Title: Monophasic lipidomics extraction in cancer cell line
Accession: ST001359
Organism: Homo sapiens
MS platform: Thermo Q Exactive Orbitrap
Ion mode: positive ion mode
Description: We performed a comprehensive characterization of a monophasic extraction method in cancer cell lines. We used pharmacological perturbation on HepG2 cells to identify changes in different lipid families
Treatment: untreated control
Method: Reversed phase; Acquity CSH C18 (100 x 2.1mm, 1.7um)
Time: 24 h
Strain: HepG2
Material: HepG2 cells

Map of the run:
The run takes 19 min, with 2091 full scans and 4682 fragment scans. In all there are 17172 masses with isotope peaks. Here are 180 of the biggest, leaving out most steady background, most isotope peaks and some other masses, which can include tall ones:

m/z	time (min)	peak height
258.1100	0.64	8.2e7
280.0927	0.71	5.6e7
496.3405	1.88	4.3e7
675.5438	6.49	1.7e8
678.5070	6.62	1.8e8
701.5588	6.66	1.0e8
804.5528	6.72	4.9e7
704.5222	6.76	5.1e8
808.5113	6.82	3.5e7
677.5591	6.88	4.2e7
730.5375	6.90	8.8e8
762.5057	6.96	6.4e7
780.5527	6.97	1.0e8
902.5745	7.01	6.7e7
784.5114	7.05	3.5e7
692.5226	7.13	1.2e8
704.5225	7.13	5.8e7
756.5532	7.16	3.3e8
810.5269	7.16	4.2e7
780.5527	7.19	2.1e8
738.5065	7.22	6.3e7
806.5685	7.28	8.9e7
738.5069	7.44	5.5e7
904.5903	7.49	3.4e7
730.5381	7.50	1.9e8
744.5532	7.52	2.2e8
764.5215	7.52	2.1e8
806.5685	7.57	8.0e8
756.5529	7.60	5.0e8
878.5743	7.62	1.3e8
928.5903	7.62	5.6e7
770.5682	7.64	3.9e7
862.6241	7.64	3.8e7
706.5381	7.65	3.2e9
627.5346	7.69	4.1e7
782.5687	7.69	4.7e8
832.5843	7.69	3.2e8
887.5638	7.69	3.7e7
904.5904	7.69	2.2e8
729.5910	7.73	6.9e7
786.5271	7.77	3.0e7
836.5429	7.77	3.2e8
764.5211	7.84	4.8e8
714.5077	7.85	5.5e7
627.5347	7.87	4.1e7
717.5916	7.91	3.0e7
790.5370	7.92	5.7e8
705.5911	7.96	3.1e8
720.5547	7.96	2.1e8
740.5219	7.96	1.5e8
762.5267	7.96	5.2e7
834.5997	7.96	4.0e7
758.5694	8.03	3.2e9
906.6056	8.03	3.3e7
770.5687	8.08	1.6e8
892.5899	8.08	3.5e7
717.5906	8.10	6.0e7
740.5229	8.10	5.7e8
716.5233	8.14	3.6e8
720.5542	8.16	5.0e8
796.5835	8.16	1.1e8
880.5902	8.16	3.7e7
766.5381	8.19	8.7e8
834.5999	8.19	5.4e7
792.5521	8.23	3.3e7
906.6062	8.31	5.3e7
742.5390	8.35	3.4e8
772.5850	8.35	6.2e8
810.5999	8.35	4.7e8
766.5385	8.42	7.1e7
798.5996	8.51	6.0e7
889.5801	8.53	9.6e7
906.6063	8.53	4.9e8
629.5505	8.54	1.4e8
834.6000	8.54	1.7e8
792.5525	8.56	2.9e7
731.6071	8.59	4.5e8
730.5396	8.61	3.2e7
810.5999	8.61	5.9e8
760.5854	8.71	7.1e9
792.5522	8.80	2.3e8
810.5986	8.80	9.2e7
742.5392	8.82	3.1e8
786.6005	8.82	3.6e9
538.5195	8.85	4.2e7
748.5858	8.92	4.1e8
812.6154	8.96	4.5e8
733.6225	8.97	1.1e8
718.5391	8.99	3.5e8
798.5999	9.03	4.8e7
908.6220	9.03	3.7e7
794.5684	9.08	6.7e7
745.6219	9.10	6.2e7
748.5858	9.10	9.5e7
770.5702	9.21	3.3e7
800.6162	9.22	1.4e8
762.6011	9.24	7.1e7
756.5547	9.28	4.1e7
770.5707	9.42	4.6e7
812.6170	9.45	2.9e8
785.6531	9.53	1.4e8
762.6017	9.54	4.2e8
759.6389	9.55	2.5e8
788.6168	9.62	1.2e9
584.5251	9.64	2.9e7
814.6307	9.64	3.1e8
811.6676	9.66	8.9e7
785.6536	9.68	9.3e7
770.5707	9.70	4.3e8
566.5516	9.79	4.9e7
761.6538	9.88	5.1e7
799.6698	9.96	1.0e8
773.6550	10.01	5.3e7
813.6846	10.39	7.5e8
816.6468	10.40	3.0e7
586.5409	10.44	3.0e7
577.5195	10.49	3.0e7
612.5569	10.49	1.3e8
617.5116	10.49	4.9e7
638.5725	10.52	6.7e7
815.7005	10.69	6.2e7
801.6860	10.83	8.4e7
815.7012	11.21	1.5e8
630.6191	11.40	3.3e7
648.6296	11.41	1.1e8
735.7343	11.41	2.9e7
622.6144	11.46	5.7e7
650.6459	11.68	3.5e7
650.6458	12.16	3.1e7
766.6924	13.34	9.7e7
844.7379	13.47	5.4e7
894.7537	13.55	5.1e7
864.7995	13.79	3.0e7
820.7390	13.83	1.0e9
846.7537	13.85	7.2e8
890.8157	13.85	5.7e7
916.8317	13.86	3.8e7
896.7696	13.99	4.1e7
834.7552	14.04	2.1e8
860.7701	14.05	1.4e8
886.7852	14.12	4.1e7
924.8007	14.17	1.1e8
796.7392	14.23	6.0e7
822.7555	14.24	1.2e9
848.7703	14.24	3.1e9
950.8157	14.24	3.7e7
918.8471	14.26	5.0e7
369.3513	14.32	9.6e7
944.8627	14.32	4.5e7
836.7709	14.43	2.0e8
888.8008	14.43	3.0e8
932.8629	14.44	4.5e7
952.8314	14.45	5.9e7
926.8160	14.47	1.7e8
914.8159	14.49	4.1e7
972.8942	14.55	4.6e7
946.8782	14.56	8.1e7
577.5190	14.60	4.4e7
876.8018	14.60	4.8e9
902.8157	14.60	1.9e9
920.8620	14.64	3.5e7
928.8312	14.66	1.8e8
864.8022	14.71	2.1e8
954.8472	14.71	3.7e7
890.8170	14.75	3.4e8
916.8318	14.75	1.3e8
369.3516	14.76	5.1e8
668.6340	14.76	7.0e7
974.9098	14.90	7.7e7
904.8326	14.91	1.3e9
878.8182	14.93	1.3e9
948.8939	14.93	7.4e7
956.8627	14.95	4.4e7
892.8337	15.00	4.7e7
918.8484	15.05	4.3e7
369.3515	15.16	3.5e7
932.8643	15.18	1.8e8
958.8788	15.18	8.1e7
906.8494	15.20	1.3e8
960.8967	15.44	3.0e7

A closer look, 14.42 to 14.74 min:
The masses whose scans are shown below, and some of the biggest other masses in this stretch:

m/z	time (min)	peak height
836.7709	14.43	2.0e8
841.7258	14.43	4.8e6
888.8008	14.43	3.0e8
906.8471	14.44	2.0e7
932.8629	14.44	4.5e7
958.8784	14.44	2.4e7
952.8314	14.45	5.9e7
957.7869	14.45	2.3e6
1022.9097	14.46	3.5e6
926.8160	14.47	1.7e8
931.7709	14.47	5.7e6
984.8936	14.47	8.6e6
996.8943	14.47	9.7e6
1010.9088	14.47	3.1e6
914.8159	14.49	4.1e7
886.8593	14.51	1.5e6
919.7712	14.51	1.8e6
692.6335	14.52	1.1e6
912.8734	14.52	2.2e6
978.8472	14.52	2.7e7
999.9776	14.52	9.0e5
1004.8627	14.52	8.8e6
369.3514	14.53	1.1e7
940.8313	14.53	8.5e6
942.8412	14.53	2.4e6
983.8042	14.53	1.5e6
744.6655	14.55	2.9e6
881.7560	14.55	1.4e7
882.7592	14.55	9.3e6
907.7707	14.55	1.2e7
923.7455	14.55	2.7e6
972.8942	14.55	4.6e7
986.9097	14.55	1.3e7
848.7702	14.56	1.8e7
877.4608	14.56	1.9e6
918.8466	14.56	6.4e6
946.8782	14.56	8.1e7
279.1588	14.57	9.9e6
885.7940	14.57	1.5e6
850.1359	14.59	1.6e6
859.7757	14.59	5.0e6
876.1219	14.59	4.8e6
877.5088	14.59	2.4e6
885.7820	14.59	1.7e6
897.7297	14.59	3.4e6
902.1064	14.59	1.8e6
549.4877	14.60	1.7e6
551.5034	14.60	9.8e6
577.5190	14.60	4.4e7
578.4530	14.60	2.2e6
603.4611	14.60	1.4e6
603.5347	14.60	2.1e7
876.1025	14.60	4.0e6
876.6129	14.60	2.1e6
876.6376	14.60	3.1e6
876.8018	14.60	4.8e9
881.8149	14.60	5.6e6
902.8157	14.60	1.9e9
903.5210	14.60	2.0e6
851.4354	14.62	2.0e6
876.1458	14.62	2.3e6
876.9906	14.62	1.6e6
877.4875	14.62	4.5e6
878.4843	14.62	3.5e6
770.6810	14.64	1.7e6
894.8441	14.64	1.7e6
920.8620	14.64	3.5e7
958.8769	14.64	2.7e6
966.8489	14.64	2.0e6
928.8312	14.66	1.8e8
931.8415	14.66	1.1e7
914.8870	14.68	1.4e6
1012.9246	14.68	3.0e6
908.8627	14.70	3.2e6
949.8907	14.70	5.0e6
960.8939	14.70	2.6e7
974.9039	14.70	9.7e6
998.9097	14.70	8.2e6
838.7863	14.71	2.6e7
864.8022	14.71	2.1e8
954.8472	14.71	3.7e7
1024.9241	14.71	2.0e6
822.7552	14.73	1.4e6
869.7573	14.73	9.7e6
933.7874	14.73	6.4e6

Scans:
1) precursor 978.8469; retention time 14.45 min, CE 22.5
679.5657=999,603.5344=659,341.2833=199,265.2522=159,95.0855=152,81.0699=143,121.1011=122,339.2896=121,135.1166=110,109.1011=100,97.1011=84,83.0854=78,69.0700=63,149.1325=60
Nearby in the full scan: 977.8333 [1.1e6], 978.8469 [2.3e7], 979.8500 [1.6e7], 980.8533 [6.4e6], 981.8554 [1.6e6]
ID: [M+NH4]+ of TG 60:7, C63H108O6 (rule-based lipid annotation). Sum composition; the individual chains are not resolved.
Fragment ions:
679.5657 C45H75O4+
603.5344 C39H71O4+
341.2833 C24H37O+
339.2896 C21H39O3+
265.2522 C18H33O+
149.1325 C11H17+
135.1166 C10H15+
121.1011 C9H13+
109.1011 C8H13+
97.1011 C7H13+
95.0855 C7H11+
83.0854 C6H11+
81.0699 C6H9+
69.0700 C5H9+

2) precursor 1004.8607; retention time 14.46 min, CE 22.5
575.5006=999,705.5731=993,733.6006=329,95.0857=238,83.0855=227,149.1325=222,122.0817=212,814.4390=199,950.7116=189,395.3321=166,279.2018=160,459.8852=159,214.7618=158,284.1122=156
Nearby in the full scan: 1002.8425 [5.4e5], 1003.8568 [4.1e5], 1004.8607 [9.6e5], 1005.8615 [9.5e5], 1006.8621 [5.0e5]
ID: Ion formula C65H114NO6+; adduct and structure open. Likely class: Glycerolipids.
Fragment ions:
733.6006 C48H79NO4+•
705.5731 C46H75NO4+•
575.5006 C37H67O4+
395.3321 C28H43O+
284.1122 C13H18NO6+
149.1325 C11H17+
95.0857 C7H11+
83.0855 C6H11+

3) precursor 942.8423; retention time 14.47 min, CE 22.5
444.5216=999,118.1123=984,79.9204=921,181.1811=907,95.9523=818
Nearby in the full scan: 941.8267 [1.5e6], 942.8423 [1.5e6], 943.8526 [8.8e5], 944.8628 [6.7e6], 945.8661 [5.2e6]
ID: Tentative composition C60H112NO6+. A better scan would help confirm this. Some main peaks are unassigned, so the spectrum may be mixed.

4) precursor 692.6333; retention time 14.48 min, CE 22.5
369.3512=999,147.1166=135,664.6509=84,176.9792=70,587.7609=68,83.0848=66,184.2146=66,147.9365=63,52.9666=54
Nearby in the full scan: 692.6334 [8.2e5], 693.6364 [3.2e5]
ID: CE 20:3, C47H78O2, [M+NH4]+; cholesteryl ester by its class-specific fragments.
Fragment ions:
369.3512 C27H45+
147.1166 C11H15+
83.0848 C6H11+

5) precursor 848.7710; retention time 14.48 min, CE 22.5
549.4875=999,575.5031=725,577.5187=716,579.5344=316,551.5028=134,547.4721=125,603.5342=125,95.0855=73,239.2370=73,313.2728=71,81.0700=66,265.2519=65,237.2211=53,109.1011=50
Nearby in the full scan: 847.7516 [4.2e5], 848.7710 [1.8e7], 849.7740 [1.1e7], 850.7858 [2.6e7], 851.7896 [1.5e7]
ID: [M+NH4]+ of TG 50:2, C53H98O6 (rule-based lipid annotation).
Fragment ions:
603.5342 C39H71O4+
579.5344 C37H71O4+
577.5187 C37H69O4+
575.5031 C37H67O4+
551.5028 C35H67O4+
549.4875 C35H65O4+
547.4721 C35H63O4+
313.2728 C19H37O3+
265.2519 C18H33O+
239.2370 C16H31O+
237.2211 C16H29O+
109.1011 C8H13+
95.0855 C7H11+
81.0700 C6H9+

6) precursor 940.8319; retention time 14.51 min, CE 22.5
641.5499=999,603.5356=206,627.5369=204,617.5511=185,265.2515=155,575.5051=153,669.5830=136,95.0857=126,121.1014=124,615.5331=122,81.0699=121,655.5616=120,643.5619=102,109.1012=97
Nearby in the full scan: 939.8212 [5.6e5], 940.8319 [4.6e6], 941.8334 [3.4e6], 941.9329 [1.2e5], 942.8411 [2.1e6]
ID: Level 3: TG 57:5 | C60H106O6 | [M+NH4]+.
Fragment ions:
669.5830 C44H77O4+
641.5499 C42H73O4+
627.5369 C41H71O4+
617.5511 C40H73O4+
615.5331 C40H71O4+
603.5356 C39H71O4+
575.5051 C37H67O4+
265.2515 C18H33O+
121.1014 C9H13+
109.1012 C8H13+
95.0857 C7H11+
81.0699 C6H9+

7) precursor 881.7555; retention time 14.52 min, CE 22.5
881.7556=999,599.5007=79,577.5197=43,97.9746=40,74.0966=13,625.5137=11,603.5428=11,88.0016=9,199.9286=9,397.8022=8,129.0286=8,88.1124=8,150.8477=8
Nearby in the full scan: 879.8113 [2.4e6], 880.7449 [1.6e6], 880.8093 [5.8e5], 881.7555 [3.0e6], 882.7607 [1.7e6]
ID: Ion C55H102NaO6+, likely [M+Na]+ of C55H102O6; structure open. A better scan would help confirm this.
Fragment ions:
881.7556 precursor
625.5137 C39H70NaO4+

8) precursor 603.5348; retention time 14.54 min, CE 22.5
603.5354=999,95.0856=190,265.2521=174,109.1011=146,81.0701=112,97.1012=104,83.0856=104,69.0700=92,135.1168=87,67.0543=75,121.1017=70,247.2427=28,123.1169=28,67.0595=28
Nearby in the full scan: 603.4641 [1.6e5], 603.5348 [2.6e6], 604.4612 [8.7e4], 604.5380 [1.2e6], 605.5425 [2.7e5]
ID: Ion formula C39H71O4+; adduct and structure open. Likely class: Glycerolipids.
Fragment ions:
603.5354 precursor
265.2521 C18H33O+
247.2427 C18H31+
135.1168 C10H15+
123.1169 C9H15+
121.1017 C9H13+
109.1011 C8H13+
97.1012 C7H13+
95.0856 C7H11+
83.0856 C6H11+
81.0701 C6H9+
69.0700 C5H9+
67.0543 C5H7+

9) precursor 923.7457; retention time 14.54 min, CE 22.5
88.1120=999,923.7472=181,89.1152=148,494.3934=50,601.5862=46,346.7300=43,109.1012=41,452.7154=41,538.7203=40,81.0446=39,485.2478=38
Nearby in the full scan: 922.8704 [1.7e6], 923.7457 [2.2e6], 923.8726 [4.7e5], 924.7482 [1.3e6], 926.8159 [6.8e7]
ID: Ion formula C57H104KO6+; adduct and structure open. Another ion of the same compound would help confirm this. Some main peaks are unassigned, so the spectrum may be mixed.

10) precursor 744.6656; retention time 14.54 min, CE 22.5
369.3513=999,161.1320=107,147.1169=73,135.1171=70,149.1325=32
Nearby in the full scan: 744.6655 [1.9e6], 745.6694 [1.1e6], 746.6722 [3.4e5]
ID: CE 24:5, C51H82O2, [M+NH4]+; cholesteryl ester by its class-specific fragments.
Fragment ions:
369.3513 C27H45+
161.1320 C12H17+
147.1169 C11H15+
135.1171 C10H15+

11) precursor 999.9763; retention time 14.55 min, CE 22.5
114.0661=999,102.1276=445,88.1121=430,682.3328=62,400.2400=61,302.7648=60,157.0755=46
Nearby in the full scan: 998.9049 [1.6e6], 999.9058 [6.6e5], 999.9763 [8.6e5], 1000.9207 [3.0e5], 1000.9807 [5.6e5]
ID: By mass alone: 102.1276 C6H16N+, 88.1121 C5H14N+. The spectrum may be mixed.

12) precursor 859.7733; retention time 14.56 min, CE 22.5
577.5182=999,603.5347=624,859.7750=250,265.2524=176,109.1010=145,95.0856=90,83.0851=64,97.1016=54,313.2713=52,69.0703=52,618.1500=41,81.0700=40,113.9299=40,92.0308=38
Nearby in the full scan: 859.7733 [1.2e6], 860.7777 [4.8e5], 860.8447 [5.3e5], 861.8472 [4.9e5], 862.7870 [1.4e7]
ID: Comes out with scan 7, and together they fit one molecule, C55H102O6, as [M+Na]+ there and [M+H]+ here. That would make the ion C55H103O6+.
Fragment ions:
859.7750 precursor
603.5347 C39H71O4+
577.5182 C37H69O4+
265.2524 C18H33O+
109.1010 C8H13+
97.1016 C7H13+
95.0856 C7H11+
83.0851 C6H11+
69.0703 C5H9+

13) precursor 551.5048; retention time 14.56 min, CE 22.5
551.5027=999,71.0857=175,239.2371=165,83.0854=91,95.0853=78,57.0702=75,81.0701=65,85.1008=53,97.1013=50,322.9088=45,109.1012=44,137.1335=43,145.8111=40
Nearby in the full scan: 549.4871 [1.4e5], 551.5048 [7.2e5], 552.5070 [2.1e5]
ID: Tentative composition C35H67O4+.
Fragment ions:
551.5027 precursor
239.2371 C16H31O+
109.1012 C8H13+
97.1013 C7H13+
95.0853 C7H11+
85.1008 C6H13+
83.0854 C6H11+
81.0701 C6H9+
71.0857 C5H11+
57.0702 C4H9+

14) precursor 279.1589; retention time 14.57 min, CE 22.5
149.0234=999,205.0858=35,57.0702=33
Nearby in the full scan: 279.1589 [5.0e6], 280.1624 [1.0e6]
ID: Ion C16H23O4+, likely [M+H]+ of C16H22O4; structure open. Likely class: Benzene and substituted derivatives.
Fragment ions:
149.0234 C8H5O3+ (loss of C8H18O)
Structure candidates for C16H22O4 [M+H]+, most likely first:
0.43 Dibutyl phthalate, CCCCOC(=O)c1ccccc1C(=O)OCCCC
0.09 Diisobutyl phthalate, CC(C)COC(=O)c1ccccc1C(=O)OCC(C)C
0.07 Butyl isobutyl phthalate, CCCCOC(=O)c1ccccc1C(=O)OCC(C)C
0.06 Octyl hydrogen phthalate, CCCCCCCCOC(=O)c1ccccc1C(=O)O
0.35 other

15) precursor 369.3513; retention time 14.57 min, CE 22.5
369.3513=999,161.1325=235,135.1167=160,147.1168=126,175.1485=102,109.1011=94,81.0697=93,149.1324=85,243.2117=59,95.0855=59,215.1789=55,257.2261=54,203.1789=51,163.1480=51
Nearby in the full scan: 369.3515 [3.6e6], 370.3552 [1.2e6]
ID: Ion formula C27H45+; adduct and structure open. Likely class: Steroids and steroid derivatives.
Fragment ions:
369.3513 precursor
257.2261 C19H29+ (loss of C8H16)
243.2117 C18H27+ (loss of C9H18)
215.1789 C16H23+ (loss of C11H22)
203.1789 C15H23+ (loss of C12H22)
175.1485 C13H19+ (loss of C14H26)
163.1480 C12H19+
161.1325 C12H17+
149.1324 C11H17+
147.1168 C11H15+
135.1167 C10H15+
109.1011 C8H13+
95.0855 C7H11+
81.0697 C6H9+

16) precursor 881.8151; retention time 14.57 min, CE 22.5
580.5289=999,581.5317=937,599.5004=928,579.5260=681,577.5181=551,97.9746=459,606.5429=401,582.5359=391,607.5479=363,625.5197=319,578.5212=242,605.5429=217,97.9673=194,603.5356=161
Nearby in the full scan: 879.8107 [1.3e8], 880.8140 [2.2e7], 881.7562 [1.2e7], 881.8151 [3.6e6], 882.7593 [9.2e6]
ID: Unassigned. The spectrum may be mixed.

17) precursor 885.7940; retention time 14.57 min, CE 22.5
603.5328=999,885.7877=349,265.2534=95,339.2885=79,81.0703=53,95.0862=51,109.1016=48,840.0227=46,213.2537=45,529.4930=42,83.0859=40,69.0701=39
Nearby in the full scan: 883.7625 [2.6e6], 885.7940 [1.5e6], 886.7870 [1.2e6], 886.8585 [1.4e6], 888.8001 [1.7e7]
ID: Tentative composition C57H105O6+.
Fragment ions:
885.7877 precursor
603.5328 C39H71O4+
339.2885 C21H39O3+
265.2534 C18H33O+
109.1016 C8H13+
95.0862 C7H11+
81.0703 C6H9+

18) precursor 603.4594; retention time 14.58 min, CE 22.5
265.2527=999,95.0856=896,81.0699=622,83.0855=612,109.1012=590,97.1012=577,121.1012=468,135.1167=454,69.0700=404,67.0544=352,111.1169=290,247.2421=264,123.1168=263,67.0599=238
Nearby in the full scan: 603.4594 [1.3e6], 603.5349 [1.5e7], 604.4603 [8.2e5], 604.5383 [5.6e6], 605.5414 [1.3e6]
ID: Tentative composition C35H64NaO6+. This spectrum alone may not be enough to confirm it. The spectrum may be mixed.
Fragment ions:
265.2527 C18H33O+
247.2421 C18H31+
135.1167 C10H15+
123.1168 C9H15+
121.1012 C9H13+
111.1169 C8H15+
109.1012 C8H13+
97.1012 C7H13+
95.0856 C7H11+
83.0855 C6H11+
81.0699 C6H9+
69.0700 C5H9+
67.0544 C5H7+

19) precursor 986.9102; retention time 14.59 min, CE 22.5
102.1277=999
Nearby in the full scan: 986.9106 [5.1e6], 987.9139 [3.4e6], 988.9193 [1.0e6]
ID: Tentative composition C63H120NO6+. Likely class: Glycerolipids. A better scan would help confirm this.

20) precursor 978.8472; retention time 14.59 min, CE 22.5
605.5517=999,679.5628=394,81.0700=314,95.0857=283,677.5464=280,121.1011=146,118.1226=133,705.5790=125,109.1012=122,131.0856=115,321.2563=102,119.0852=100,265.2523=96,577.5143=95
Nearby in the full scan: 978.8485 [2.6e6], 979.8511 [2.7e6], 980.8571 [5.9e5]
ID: Ion formula C63H112NO6+; adduct and structure open. Likely class: Glycerolipids.
Fragment ions:
705.5790 C47H77O4+
679.5628 C45H75O4+
677.5464 C45H73O4+
605.5517 C39H73O4+
321.2563 C24H33+
265.2523 C18H33O+
131.0856 C10H11+
121.1011 C9H13+
119.0852 C9H11+
109.1012 C8H13+
95.0857 C7H11+
81.0700 C6H9+

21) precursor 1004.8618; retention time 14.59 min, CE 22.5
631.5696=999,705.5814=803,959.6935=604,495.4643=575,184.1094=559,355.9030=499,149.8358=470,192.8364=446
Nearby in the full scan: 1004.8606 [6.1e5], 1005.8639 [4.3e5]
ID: Tentative composition C65H114NO6+. Likely class: Glycerolipids.
Fragment ions:
705.5814 C47H77O4+

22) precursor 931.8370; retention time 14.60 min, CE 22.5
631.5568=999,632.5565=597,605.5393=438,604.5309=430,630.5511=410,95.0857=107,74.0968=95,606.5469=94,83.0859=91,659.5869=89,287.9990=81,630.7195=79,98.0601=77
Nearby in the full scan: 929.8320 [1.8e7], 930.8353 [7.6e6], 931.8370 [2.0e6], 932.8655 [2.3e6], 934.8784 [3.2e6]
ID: By mass alone: 95.0857 C7H11+, 83.0859 C6H11+, 74.0968 C4H12N+.

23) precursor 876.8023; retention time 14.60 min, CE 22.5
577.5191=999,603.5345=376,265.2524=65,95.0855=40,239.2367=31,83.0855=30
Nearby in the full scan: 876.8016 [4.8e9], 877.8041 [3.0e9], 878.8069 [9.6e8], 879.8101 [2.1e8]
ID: Appears at about the same time as scan 7, and together they fit one molecule, C55H102O6, as [M+Na]+ there and [M+NH4]+ here. [M+NH4]+ of TG 52:2, C55H102O6 (rule-based lipid annotation).
Fragment ions:
603.5345 C39H71O4+
577.5191 C37H69O4+
265.2524 C18H33O+

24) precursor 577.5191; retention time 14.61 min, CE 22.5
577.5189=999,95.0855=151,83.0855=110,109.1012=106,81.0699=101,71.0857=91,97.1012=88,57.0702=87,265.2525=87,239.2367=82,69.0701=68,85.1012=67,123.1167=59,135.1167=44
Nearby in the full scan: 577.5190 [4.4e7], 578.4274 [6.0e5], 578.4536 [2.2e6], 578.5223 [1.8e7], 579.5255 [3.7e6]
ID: Appears at about the same time as scan 23, whose fragments include this mass, so it may be a piece broken off in the ion source. Going by this scan only: Ion formula C37H69O4+; adduct and structure open. Likely class: Glycerolipids.
Fragment ions:
577.5189 precursor
265.2525 C18H33O+
239.2367 C16H31O+
135.1167 C10H15+
123.1167 C9H15+
109.1012 C8H13+
97.1012 C7H13+
95.0855 C7H11+
85.1012 C6H13+
83.0855 C6H11+
81.0699 C6H9+
71.0857 C5H11+
69.0701 C5H9+
57.0702 C4H9+

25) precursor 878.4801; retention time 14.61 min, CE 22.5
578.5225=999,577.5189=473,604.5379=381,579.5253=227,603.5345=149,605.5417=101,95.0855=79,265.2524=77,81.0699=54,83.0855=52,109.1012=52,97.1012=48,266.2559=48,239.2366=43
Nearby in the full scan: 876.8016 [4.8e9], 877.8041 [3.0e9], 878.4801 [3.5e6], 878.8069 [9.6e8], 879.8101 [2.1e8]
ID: By mass alone: 109.1012 C8H13+, 95.0855 C7H11+, 83.0855 C6H11+, 81.0699 C6H9+. The spectrum may be mixed.

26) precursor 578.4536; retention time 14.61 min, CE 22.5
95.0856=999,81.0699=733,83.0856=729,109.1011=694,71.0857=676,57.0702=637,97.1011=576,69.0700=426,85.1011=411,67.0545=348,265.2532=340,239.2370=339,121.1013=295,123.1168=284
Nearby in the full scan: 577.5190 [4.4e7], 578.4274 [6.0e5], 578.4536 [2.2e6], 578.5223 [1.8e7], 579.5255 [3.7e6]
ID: By mass alone: 123.1168 C9H15+, 121.1013 C9H13+, 109.1011 C8H13+, 97.1011 C7H13+, 95.0856 C7H11+, 85.1011 C6H13+, 83.0856 C6H11+, 81.0699 C6H9+, 71.0857 C5H11+, 69.0700 C5H9+, 67.0545 C5H7+, 57.0702 C4H9+. Ranked ion formulas (unconfirmed): C31H65NO6P+ 0.32; C33H60N3O5+ 0.13. The spectrum may be mixed.

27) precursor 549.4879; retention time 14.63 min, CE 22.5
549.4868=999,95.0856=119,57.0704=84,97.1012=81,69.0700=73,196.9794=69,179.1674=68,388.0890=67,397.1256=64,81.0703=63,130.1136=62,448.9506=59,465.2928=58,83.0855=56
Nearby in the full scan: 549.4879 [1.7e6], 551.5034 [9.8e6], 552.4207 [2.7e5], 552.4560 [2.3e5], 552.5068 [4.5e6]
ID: Tentative composition C35H65O4+.

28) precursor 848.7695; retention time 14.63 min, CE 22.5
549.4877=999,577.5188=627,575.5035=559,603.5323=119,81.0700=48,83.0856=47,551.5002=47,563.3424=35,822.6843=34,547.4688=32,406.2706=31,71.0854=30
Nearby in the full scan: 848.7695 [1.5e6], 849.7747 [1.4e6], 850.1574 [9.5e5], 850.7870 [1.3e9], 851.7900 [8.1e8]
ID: [M+NH4]+ of TG 50:2, C53H98O6 (rule-based lipid annotation).
Fragment ions:
603.5323 C39H71O4+
577.5188 C37H69O4+
575.5035 C37H67O4+
551.5002 C35H67O4+
549.4877 C35H65O4+
83.0856 C6H11+
81.0700 C6H9+

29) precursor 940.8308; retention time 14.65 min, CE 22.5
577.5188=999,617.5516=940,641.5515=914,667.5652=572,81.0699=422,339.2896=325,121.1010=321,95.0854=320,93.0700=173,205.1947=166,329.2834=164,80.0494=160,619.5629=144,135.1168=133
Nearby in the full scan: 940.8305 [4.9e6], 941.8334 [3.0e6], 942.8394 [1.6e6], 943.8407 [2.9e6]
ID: Ion C60H110NO6+, likely [M+NH4]+ of C60H106O6; structure open. Likely class: Glycerolipids.
Fragment ions:
667.5652 C44H75O4+
641.5515 C42H73O4+
619.5629 C40H75O4+
617.5516 C40H73O4+
577.5188 C37H69O4+
339.2896 C21H39O3+
329.2834 C23H37O+
205.1947 C15H25+
135.1168 C10H15+
121.1010 C9H13+
95.0854 C7H11+
93.0700 C7H9+
81.0699 C6H9+

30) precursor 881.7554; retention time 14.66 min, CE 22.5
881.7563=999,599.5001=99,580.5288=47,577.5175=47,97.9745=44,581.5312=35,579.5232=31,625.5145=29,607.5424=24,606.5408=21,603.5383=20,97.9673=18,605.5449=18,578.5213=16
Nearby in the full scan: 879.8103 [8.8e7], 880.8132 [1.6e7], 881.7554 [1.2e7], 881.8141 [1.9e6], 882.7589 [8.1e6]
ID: Ion C55H102NaO6+, likely [M+Na]+ of C55H102O6; structure open. Likely class: Glycerolipids.
Fragment ions:
881.7563 precursor
625.5145 C39H70NaO4+
607.5424 C40H72NaO2+
605.5449 C37H74NaO4+
603.5383 C39H71O4+
581.5312 C40H69O2+

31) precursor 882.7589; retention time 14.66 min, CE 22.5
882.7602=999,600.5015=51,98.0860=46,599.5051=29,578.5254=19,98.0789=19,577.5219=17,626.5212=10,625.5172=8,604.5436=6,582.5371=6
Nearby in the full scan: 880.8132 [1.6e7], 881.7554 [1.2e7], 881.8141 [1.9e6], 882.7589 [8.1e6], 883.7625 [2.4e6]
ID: Ion formula C55H102NaO6+; adduct and structure open. What was isolated is the M+1 isotope of that ion.

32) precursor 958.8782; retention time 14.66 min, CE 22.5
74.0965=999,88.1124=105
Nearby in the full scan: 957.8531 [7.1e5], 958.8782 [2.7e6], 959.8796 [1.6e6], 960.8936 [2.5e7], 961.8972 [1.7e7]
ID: Tentative composition C61H116NO6+.

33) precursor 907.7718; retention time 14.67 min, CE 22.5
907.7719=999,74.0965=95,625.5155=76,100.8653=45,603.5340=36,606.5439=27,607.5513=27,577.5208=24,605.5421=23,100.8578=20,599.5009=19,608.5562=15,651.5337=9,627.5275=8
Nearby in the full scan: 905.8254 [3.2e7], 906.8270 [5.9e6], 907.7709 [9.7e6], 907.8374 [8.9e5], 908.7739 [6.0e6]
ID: Ion formula C57H104NaO6+; adduct and structure open.

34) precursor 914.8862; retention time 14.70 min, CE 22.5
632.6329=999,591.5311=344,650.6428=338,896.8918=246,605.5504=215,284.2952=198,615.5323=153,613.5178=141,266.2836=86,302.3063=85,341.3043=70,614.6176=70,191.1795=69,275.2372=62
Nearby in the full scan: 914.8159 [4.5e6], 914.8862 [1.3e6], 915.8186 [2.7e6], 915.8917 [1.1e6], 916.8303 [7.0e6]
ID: Tentative composition C60H116NO4+. A better scan would help confirm this. The spectrum may be mixed.
Fragment ions:
650.6428 C42H84NO3+
632.6329 C42H82NO2+
605.5504 C39H73O4+
591.5311 C38H71O4+
341.3043 C21H41O3+
302.3063 C18H40NO2+
284.2952 C18H38NO+
275.2372 C19H31O+
266.2836 C18H36N+
191.1795 C14H23+
Structure candidates for C60H115NO4 [M+H]+, most likely first:
0.11 CCCCCCCCC=CCCCCCCCC(=O)OCC(NC(=O)CCCCCCCCCCCCCCCCCCCCCCC)C(O)C=CCCCCCCCCCCCCC (in silico)
0.89 other

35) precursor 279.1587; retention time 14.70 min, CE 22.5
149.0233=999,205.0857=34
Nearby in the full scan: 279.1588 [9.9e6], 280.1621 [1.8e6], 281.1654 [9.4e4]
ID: Ion C16H23O4+, likely [M+H]+ of C16H22O4; structure open. Likely class: Benzene and substituted derivatives.
Fragment ions:
149.0233 C8H5O3+ (loss of C8H18O)
Structure candidates for C16H22O4 [M+H]+, most likely first:
0.44 Dibutyl phthalate, CCCCOC(=O)c1ccccc1C(=O)OCCCC
0.10 Diisobutyl phthalate, CC(C)COC(=O)c1ccccc1C(=O)OCC(C)C
0.06 Butyl isobutyl phthalate, CCCCOC(=O)c1ccccc1C(=O)OCC(C)C
0.06 Octyl hydrogen phthalate, CCCCCCCCOC(=O)c1ccccc1C(=O)O
0.34 other

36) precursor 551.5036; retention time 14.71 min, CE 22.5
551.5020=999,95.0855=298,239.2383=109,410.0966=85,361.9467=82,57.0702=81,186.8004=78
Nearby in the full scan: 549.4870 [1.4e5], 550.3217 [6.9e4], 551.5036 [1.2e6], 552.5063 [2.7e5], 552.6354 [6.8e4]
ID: Ion formula C35H67O4+; adduct and structure open. Likely class: Glycerolipids. A better scan would help confirm this.
Fragment ions:
551.5020 precursor
239.2383 C16H31O+
95.0855 C7H11+
57.0702 C4H9+

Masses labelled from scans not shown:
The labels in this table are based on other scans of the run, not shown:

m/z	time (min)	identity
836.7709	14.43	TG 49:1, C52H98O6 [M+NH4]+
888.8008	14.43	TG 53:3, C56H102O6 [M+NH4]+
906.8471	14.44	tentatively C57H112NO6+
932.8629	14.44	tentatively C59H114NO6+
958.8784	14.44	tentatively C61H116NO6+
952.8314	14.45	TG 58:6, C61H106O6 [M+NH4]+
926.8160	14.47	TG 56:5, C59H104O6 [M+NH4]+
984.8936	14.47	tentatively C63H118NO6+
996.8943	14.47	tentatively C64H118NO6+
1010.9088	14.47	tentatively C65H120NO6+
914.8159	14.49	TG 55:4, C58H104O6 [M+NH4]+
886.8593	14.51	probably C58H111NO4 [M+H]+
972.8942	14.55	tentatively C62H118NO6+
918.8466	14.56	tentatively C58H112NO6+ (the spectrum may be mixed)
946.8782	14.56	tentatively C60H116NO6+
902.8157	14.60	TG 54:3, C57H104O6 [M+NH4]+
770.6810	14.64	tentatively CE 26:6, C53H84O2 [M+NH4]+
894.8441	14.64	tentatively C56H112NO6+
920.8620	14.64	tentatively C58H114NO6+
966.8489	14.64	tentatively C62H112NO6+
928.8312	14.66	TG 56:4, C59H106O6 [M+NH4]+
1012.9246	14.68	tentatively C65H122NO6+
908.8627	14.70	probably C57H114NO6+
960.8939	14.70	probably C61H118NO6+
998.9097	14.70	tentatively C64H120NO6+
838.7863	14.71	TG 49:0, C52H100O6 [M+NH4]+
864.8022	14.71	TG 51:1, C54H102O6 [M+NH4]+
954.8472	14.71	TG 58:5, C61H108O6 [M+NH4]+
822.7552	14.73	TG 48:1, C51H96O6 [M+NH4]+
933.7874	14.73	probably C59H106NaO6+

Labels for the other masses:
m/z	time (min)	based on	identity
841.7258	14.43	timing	probably [M+Na]+ of the molecule that gives 836.7709 (TG 49:1)
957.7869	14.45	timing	probably [M+Na]+ of the molecule that gives 952.8314 (TG 58:6)
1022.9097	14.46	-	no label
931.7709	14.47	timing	probably [M+Na]+ of the molecule that gives 926.8160 (TG 56:5)
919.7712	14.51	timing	probably [M+Na]+ of the molecule that gives 914.8159 (TG 55:4)
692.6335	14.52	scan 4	CE 20:3, C47H78O2 [M+NH4]+
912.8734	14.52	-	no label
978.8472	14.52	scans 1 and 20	TG 60:7, C63H108O6 [M+NH4]+
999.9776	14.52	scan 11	no label
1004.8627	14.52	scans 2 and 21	C65H114NO6+
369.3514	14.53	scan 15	C27H45+
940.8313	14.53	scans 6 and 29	TG 57:5, C60H106O6 [M+NH4]+
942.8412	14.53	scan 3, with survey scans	probably an isotope peak of 940.8313, and not the ion that its scan alone suggests
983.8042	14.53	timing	probably [M+Na]+ of the molecule that gives 978.8472 (TG 60:7)
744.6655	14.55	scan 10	CE 24:5, C51H82O2 [M+NH4]+
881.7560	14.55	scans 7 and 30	probably C55H102O6 [M+Na]+
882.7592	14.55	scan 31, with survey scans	probably an isotope peak of 881.7560
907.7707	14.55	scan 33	probably C57H104NaO6+
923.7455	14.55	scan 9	probably C57H104KO6+ (the spectrum may be mixed)
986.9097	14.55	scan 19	tentatively C63H120NO6+
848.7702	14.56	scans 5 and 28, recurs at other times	TG 50:2, C53H98O6 [M+NH4]+ (perhaps background, or a peak's tail)
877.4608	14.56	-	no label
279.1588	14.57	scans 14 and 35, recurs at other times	probably C16H22O4 [M+H]+ (perhaps background, or a peak's tail)
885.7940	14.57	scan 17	tentatively C57H105O6+
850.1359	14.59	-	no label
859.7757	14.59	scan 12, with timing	probably [M+H]+ of the molecule that gives 876.8018 (TG 52:2)
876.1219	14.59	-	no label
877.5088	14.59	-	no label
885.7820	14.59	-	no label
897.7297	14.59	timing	probably [M+K]+ of the molecule that gives 876.8018 (TG 52:2)
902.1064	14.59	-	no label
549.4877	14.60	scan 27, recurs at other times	tentatively C35H65O4+ (perhaps background, or a peak's tail)
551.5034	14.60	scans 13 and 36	tentatively C35H67O4+
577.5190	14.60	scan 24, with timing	C37H69O4+, probably an in-source fragment of the molecule that gives 876.8018 (TG 52:2)
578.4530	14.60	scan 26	no label
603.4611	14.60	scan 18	tentatively C35H64NaO6+ (the spectrum may be mixed)
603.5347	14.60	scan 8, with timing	C39H71O4+, probably an in-source fragment of the molecule that gives 876.8018 (TG 52:2)
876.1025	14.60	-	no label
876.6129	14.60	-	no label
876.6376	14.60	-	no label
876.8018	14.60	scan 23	TG 52:2, C55H102O6 [M+NH4]+
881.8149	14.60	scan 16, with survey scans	probably an isotope peak of 876.8018
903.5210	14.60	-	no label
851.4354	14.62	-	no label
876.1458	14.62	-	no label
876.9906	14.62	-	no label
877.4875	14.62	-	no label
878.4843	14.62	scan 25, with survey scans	probably an isotope peak of 877.4875
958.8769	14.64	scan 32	tentatively C61H116NO6+
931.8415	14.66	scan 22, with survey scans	probably an isotope peak of 928.8312
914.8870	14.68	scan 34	tentatively C60H116NO4+ (the spectrum may be mixed)
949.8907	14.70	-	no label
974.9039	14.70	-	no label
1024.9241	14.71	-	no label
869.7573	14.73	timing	probably [M+Na]+ of the molecule that gives 864.8022 (TG 51:1)

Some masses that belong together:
- At 14.43 min, 2 masses probably come from one molecule, TG 49:1 (C52H98O6): 836.7709 [M+NH4]+ and 841.7258 [M+Na]+.
- At 14.45 min, 2 masses probably come from one molecule, TG 58:6 (C61H106O6): 952.8314 [M+NH4]+ and 957.7869 [M+Na]+.
- At 14.47 min, 2 masses probably come from one molecule, TG 56:5 (C59H104O6): 926.8160 [M+NH4]+ and 931.7709 [M+Na]+.
- At 14.49 min, 2 masses probably come from one molecule, TG 55:4 (C58H104O6): 914.8159 [M+NH4]+ and 919.7712 [M+Na]+.
- At 14.52 min, 2 masses probably come from one molecule, TG 60:7 (C63H108O6): 978.8472 [M+NH4]+ and 983.8042 [M+Na]+.
- At 14.60 min, 5 masses probably come from one molecule, TG 52:2 (C55H102O6): 876.8018 [M+NH4]+, 859.7757 [M+H]+, 897.7297 [M+K]+, 577.5190 fragment and 603.5347 fragment.
- At 14.71 min, 2 masses probably come from one molecule, TG 51:1 (C54H102O6): 864.8022 [M+NH4]+ and 869.7573 [M+Na]+.